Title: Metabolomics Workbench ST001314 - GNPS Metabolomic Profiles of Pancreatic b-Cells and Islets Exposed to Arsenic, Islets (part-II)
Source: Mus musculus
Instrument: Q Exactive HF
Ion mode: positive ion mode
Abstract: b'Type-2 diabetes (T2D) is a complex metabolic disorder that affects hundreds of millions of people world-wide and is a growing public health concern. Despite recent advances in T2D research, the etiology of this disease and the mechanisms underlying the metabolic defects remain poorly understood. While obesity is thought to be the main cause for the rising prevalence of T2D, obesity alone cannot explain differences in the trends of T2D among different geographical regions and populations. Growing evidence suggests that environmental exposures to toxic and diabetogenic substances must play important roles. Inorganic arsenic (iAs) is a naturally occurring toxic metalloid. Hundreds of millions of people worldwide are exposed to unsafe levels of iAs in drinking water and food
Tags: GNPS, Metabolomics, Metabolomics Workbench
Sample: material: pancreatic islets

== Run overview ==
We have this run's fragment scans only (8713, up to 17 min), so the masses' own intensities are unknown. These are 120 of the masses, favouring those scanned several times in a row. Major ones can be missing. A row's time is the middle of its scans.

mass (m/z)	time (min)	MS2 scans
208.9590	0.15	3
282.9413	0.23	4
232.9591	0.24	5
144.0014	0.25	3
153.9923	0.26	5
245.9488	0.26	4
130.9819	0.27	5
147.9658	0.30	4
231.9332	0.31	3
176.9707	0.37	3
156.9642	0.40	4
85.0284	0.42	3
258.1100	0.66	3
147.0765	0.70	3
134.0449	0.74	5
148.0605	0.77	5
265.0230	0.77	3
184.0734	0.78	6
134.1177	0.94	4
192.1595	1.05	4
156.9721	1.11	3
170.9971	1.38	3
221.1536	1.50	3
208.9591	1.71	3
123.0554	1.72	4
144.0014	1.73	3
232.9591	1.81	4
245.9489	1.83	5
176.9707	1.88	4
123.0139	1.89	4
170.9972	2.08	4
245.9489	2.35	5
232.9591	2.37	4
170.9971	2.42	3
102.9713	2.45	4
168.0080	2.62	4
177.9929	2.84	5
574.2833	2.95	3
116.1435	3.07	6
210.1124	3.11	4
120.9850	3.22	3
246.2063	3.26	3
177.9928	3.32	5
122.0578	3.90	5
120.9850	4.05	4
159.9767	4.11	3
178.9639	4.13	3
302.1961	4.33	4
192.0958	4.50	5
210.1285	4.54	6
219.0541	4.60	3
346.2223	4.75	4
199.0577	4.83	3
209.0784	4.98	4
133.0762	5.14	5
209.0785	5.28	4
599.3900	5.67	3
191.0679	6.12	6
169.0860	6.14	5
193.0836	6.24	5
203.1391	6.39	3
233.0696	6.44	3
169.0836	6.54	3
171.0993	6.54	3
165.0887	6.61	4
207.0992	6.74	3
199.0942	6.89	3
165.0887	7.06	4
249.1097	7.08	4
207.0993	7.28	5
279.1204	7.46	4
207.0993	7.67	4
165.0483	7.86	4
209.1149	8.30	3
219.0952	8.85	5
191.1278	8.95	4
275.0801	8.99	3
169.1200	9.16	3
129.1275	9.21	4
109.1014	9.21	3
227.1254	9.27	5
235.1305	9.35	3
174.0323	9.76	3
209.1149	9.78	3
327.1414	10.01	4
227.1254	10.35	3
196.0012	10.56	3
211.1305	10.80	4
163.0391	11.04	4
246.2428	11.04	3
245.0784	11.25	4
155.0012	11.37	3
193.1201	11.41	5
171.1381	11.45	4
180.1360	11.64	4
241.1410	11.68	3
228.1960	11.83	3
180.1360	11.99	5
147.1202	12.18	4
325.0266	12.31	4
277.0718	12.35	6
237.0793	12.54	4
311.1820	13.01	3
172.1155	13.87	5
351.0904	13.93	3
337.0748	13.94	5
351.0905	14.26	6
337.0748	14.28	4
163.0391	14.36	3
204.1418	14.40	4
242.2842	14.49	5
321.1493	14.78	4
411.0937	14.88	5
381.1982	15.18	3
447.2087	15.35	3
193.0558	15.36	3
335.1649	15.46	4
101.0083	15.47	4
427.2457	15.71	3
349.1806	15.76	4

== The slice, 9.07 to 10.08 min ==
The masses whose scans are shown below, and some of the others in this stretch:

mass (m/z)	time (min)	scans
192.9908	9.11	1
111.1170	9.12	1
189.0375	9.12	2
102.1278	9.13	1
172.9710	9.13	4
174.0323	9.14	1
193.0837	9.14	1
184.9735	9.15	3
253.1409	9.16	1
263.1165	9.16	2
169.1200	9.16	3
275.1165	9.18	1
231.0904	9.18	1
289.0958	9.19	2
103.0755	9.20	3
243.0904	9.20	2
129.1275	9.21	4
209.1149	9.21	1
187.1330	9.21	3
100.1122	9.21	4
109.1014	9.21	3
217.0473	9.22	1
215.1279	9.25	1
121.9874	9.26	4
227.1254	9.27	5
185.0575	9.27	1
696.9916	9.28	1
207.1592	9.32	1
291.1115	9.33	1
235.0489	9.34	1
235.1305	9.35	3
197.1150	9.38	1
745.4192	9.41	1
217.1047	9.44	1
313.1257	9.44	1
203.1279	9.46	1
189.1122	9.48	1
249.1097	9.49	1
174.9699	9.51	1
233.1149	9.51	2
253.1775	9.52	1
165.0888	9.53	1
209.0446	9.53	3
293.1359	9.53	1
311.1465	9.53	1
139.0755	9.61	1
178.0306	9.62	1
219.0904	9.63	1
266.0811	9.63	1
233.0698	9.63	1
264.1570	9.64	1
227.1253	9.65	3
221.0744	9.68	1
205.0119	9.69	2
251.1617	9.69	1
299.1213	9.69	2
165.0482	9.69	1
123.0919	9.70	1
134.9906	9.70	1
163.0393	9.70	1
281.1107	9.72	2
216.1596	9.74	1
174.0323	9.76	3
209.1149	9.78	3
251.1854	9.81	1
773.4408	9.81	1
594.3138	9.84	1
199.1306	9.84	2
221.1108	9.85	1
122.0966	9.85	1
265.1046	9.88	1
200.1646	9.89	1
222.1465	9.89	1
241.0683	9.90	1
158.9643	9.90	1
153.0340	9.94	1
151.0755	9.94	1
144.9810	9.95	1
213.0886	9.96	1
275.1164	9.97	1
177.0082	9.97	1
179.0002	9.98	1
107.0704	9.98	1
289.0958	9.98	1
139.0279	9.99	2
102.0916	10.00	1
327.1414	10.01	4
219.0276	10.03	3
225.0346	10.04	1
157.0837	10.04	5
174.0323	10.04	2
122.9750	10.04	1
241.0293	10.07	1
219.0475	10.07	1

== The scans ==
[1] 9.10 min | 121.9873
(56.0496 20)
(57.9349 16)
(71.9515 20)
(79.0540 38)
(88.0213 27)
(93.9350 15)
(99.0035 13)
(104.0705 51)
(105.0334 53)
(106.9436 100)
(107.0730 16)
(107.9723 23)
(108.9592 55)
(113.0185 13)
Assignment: Likely inorganic or metal-containing ion. A better scan would help confirm this. Estimated probability 0.78.

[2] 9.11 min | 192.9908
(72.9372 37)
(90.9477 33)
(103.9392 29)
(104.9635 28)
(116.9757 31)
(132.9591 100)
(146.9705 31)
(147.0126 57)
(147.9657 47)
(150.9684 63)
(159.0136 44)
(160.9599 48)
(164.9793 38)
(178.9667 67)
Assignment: Likely inorganic or metal-containing ion. Estimated probability 0.80.

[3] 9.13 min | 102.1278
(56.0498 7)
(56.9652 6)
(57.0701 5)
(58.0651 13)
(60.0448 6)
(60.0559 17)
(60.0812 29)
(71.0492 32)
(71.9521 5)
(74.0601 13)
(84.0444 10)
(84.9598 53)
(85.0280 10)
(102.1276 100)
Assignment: Composition C6H16N+; not identified further.

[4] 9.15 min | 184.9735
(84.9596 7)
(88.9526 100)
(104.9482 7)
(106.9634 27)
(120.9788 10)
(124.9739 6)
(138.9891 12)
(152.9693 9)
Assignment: Likely inorganic or metal-containing ion. Estimated probability 0.80.

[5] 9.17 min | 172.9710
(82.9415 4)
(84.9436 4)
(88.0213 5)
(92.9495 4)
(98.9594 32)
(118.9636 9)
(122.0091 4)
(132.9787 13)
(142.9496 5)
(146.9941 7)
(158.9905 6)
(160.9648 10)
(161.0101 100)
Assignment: Likely inorganic or metal-containing ion. Estimated probability 0.80.

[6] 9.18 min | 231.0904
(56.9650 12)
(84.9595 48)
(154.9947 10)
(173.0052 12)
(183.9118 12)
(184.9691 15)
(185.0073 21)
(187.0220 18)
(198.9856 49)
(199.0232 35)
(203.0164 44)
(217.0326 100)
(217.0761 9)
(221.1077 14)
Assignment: Formula: undetermined. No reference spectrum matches.

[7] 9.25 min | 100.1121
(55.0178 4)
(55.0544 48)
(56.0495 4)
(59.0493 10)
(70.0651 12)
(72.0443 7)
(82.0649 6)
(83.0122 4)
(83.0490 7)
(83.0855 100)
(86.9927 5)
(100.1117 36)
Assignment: Tentatively Cyclohexylamine, NC1CCCCC1 (C6H13N, [M+H]+). Estimated probability 0.62.
Structure candidates for C6H13N [M+H]+, most likely first:
- Cyclohexylamine, NC1CCCCC1 0.62
- not listed 0.38
Annotated peaks:
- 55.0544: C4H7+ loss of C2H7N
- 56.0495: C3H6N+ loss of C3H8
- 70.0651: C4H8N+ loss of C2H6
- 83.0855: C6H11+ loss of NH3
- 100.1117: C6H14N+ (precursor)

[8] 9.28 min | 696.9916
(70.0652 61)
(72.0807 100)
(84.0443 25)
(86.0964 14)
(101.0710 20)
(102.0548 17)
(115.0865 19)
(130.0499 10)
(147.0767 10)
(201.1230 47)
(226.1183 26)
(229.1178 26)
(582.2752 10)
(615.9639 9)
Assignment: Formula: undetermined. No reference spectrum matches.

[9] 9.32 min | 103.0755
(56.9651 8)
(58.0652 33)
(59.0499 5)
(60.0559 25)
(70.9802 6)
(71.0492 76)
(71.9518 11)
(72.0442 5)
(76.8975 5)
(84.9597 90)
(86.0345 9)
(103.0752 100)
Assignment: Likely formula C5H10O2 ([M+H]+, ion C5H11O2+).

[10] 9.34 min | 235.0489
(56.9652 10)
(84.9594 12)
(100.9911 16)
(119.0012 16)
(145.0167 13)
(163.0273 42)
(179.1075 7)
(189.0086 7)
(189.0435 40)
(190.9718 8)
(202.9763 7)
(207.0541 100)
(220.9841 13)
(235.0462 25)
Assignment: Likely metal adduct ion. Estimated probability 0.90.

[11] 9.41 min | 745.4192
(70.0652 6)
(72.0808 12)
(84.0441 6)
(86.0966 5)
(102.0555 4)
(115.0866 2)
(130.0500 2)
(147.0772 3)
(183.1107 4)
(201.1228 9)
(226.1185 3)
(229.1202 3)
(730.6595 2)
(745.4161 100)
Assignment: Formula: undetermined. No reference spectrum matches.

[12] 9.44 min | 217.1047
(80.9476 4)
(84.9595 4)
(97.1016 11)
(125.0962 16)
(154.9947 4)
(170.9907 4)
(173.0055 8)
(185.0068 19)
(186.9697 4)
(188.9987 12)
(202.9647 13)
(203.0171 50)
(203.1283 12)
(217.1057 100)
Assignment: Formula: undetermined. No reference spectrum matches.

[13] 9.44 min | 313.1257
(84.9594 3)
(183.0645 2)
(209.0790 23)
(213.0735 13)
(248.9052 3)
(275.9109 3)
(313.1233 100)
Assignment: Formula: undetermined. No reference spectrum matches.

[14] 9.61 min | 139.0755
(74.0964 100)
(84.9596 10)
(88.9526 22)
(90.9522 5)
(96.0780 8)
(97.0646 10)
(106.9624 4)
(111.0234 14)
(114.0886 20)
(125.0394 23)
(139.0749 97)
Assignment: Tentative composition C8H11O2+. The call may need more than this one scan.

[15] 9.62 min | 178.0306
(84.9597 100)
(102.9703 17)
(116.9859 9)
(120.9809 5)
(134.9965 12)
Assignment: Likely inorganic or metal-containing ion. Estimated probability 0.65.

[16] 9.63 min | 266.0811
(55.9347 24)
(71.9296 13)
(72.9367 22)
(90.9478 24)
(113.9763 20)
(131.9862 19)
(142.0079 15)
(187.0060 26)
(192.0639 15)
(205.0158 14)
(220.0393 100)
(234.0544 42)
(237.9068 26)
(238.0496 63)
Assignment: Likely iron adduct ion: FeC9H22O5+. Estimated probability 0.91.

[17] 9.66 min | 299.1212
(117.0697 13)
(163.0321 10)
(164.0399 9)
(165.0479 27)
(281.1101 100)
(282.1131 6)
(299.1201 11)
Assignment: Tentatively Cc1ccc2nc(SCC(C)(O)c3ccccc3)[nH]c2c1 (C17H18N2OS, [M+H]+). Estimated probability 0.62. Likely class: Benzimidazoles.
Structure candidates for C17H18N2OS [M+H]+, most likely first:
- Cc1ccc2nc(SCC(C)(O)c3ccccc3)[nH]c2c1 0.62
- not listed 0.38
Annotated peaks:
- 117.0697: C9H9+
- 163.0321: C8H7N2S+
- 165.0479: C8H9N2S+
- 281.1101: C17H17N2S+ loss of H2O
- 299.1201: C17H19N2OS+ (precursor)

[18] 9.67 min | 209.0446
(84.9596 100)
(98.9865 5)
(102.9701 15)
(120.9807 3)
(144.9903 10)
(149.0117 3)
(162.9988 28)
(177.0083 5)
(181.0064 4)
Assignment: Likely calcium adduct ion: CaC5H12N3O2Na+. Estimated probability 0.66.

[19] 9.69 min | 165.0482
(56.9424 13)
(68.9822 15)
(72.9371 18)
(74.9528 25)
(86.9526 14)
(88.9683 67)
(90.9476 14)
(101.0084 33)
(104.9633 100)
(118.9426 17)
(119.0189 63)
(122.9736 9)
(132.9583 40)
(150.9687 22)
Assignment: Likely inorganic or metal-containing ion. Estimated probability 0.80.

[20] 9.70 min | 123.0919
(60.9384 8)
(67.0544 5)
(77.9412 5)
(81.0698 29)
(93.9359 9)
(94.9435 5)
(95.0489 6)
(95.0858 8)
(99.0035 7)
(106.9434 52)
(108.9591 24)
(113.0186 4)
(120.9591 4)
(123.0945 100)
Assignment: Formula: undetermined. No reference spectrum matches.

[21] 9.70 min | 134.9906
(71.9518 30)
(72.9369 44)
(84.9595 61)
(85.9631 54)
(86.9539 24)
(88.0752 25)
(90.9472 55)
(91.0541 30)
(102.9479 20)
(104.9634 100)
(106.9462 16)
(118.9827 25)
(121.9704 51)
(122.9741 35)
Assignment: Likely inorganic or metal-containing ion. Estimated probability 0.80.

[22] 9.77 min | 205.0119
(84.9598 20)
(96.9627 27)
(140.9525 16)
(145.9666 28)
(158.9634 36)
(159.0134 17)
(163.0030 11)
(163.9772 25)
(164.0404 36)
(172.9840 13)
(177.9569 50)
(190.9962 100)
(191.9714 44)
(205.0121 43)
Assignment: Likely inorganic or metal-containing ion. Estimated probability 0.80.

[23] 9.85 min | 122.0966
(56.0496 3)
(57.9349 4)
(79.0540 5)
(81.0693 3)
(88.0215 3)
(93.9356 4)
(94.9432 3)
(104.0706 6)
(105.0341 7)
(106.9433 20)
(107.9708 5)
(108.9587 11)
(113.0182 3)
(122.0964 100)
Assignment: Tentative composition C8H12N+. The call may need more than this one scan.

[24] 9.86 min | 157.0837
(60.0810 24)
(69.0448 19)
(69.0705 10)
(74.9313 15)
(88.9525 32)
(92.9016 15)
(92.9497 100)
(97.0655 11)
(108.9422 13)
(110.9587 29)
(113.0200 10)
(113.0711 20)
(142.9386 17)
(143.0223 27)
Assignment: Tentative composition C6H14NaO3+. The call may need more than this one scan.

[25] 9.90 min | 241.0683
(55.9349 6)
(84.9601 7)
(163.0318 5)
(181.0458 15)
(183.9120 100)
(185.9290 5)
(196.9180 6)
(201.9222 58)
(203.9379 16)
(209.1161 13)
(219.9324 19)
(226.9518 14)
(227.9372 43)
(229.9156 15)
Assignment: Composition C9H14NaO6+; not identified further. Some main peaks are unassigned, so the spectrum may be mixed.

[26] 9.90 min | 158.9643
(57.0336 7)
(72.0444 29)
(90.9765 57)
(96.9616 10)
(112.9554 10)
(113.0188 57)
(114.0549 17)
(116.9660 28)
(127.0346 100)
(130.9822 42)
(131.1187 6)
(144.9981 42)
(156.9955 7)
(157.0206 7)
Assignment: Formula: undetermined. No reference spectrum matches.

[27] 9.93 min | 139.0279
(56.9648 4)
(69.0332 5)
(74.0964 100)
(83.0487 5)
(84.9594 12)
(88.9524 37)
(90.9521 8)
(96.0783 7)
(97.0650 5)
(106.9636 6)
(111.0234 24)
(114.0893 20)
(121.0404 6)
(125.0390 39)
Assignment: Formula: undetermined. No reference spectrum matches.

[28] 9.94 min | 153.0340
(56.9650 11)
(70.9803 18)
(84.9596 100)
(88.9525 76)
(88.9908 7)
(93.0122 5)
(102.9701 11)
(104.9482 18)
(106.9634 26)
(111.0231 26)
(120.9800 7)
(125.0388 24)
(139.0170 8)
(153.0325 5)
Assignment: Neutral losses: CO to 125.0388, C2H2O to 111.0231. Formula: undetermined. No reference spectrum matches.

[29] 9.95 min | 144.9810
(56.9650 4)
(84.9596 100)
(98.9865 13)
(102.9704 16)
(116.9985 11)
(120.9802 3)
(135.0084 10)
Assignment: Likely inorganic or metal-containing ion. Estimated probability 0.80.

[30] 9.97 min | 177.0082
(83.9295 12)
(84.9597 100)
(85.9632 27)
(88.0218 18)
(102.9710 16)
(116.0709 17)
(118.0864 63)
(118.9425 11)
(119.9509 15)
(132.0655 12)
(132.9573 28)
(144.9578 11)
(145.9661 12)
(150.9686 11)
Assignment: Likely inorganic or metal-containing ion. Estimated probability 0.80.

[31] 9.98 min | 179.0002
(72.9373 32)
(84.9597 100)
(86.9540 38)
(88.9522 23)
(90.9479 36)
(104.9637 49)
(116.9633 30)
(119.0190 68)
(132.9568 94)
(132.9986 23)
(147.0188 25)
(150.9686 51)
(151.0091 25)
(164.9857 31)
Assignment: Likely inorganic or metal-containing ion. Estimated probability 0.80.

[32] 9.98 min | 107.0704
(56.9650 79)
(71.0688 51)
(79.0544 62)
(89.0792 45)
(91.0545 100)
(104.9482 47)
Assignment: Tentative composition C4H11O3+. The call may need more than this one scan.

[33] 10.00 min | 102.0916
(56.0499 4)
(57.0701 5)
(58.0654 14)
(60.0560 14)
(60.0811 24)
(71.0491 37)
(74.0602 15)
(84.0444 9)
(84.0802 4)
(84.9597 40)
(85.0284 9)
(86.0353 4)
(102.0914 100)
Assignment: Composition C5H12NO+; not identified further. Estimated probability 1.00.
Annotated peaks:
- 56.0499: C3H6N+ loss of C2H6O
- 57.0701: C4H9+ loss of CH3NO
- 58.0654: C3H8N+ loss of C2H4O
- 60.0811: C3H10N+ loss of C2H2O
- 71.0491: C4H7O+ loss of CH5N
- 74.0602: C3H8NO+ loss of C2H4
- 84.0802: C5H10N+ loss of H2O
- 102.0914: C5H12NO+ (precursor)

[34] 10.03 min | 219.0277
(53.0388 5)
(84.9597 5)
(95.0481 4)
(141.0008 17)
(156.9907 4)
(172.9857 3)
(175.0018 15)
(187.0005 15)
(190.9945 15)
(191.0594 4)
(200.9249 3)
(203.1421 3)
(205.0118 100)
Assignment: Neutral losses: CH4O to 187.0005. Ranked ion formulas (unconfirmed): C5H8N4O4P+, score 0.22. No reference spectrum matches.

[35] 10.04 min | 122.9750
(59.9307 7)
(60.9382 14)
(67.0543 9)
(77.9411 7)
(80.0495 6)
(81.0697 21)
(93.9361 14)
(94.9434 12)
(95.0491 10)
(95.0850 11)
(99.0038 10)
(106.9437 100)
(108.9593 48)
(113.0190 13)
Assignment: Likely inorganic or metal-containing ion. A better scan would help confirm this. Estimated probability 0.78.

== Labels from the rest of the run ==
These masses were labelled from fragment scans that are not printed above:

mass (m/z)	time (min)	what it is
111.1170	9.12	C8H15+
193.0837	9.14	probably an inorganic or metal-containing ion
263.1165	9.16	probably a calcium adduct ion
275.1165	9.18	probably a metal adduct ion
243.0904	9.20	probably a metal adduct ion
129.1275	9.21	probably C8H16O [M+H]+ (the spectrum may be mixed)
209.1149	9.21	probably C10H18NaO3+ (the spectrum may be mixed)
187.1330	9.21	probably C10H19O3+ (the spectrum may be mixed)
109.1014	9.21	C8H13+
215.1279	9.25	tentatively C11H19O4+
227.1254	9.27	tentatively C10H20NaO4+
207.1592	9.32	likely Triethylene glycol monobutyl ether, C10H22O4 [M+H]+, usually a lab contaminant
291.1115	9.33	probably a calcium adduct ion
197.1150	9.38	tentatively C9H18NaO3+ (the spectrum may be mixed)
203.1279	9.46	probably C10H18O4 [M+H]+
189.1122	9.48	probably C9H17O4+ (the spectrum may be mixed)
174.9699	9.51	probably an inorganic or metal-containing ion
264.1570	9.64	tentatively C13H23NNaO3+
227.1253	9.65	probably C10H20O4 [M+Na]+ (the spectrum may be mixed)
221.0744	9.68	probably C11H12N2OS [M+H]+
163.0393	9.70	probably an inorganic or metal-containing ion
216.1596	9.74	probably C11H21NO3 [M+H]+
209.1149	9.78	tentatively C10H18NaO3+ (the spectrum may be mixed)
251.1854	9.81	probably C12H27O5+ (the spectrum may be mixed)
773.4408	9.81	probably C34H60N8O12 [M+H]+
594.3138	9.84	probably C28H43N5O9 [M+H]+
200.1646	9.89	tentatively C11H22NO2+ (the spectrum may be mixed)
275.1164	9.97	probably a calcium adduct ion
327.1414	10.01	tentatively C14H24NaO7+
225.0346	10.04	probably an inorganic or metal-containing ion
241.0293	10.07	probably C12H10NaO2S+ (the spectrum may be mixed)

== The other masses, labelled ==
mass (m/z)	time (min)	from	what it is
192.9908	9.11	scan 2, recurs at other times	probably an inorganic or metal-containing ion (perhaps background, or a peak's tail)
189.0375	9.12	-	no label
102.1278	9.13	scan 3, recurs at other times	probably C6H16N+ (perhaps background, or a peak's tail)
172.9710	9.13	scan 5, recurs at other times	probably an inorganic or metal-containing ion (perhaps background, or a peak's tail)
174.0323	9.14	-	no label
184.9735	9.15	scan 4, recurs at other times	probably an inorganic or metal-containing ion (perhaps background, or a peak's tail)
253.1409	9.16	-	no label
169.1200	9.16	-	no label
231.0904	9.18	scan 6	no label
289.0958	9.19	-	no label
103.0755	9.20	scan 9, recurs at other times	probably C5H10O2 [M+H]+ (perhaps background, or a peak's tail)
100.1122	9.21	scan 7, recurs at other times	tentatively Cyclohexylamine, C6H13N [M+H]+, usually a lab contaminant (perhaps background, or a peak's tail)
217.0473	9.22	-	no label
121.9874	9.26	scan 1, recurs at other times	probably an inorganic or metal-containing ion (perhaps background, or a peak's tail)
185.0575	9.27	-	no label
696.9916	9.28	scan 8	no label
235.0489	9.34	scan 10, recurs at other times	probably a metal adduct ion (perhaps background, or a peak's tail)
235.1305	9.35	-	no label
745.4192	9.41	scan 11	no label
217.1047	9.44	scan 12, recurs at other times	no label (perhaps background, or a peak's tail)
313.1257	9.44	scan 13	no label
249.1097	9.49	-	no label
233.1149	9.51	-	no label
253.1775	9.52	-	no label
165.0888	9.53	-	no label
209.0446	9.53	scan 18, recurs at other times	probably a calcium adduct ion (perhaps background, or a peak's tail)
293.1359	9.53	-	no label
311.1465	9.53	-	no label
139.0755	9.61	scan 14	tentatively C8H11O2+
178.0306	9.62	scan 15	probably an inorganic or metal-containing ion
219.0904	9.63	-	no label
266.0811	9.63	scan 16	probably an iron adduct ion
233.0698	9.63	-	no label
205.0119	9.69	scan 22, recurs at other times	probably an inorganic or metal-containing ion (perhaps background, or a peak's tail)
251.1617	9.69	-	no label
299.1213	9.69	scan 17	tentatively Cc1ccc2nc(SCC(C)(O)c3ccccc3)[nH]c2c1, C17H18N2OS [M+H]+
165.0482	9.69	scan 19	probably an inorganic or metal-containing ion
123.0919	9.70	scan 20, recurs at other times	no label (perhaps background, or a peak's tail)
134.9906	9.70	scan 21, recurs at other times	probably an inorganic or metal-containing ion (perhaps background, or a peak's tail)
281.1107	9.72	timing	probably [M+H-H2O]+ of the molecule that gives 299.1213 (tentatively Cc1ccc2nc(SCC(C)(O)c3ccccc3)[nH]c2c1)
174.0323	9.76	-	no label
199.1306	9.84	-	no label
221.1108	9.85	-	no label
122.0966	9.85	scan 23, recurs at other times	tentatively C8H12N+ (perhaps background, or a peak's tail)
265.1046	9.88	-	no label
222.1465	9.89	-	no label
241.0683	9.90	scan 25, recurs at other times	probably C9H14NaO6+ (the spectrum may be mixed) (perhaps background, or a peak's tail)
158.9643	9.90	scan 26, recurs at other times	no label (perhaps background, or a peak's tail)
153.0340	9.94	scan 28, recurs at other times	no label (perhaps background, or a peak's tail)
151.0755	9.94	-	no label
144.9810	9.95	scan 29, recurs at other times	probably an inorganic or metal-containing ion (perhaps background, or a peak's tail)
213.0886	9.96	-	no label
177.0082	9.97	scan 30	probably an inorganic or metal-containing ion
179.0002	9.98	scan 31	probably an inorganic or metal-containing ion
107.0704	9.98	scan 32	tentatively C4H11O3+
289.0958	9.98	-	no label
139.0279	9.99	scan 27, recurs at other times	no label (perhaps background, or a peak's tail)
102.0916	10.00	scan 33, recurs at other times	C5H12NO+ (perhaps background, or a peak's tail)
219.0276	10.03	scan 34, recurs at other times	no label (perhaps background, or a peak's tail)
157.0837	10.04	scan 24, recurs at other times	tentatively C6H14NaO3+ (perhaps background, or a peak's tail)
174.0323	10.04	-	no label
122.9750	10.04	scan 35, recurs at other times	probably an inorganic or metal-containing ion (perhaps background, or a peak's tail)
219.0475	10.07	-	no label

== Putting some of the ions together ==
- At 9.69 min, 2 masses probably come from one molecule, tentatively Cc1ccc2nc(SCC(C)(O)c3ccccc3)[nH]c2c1 (C17H18N2OS): 299.1213 [M+H]+ and 281.1107 [M+H-H2O]+.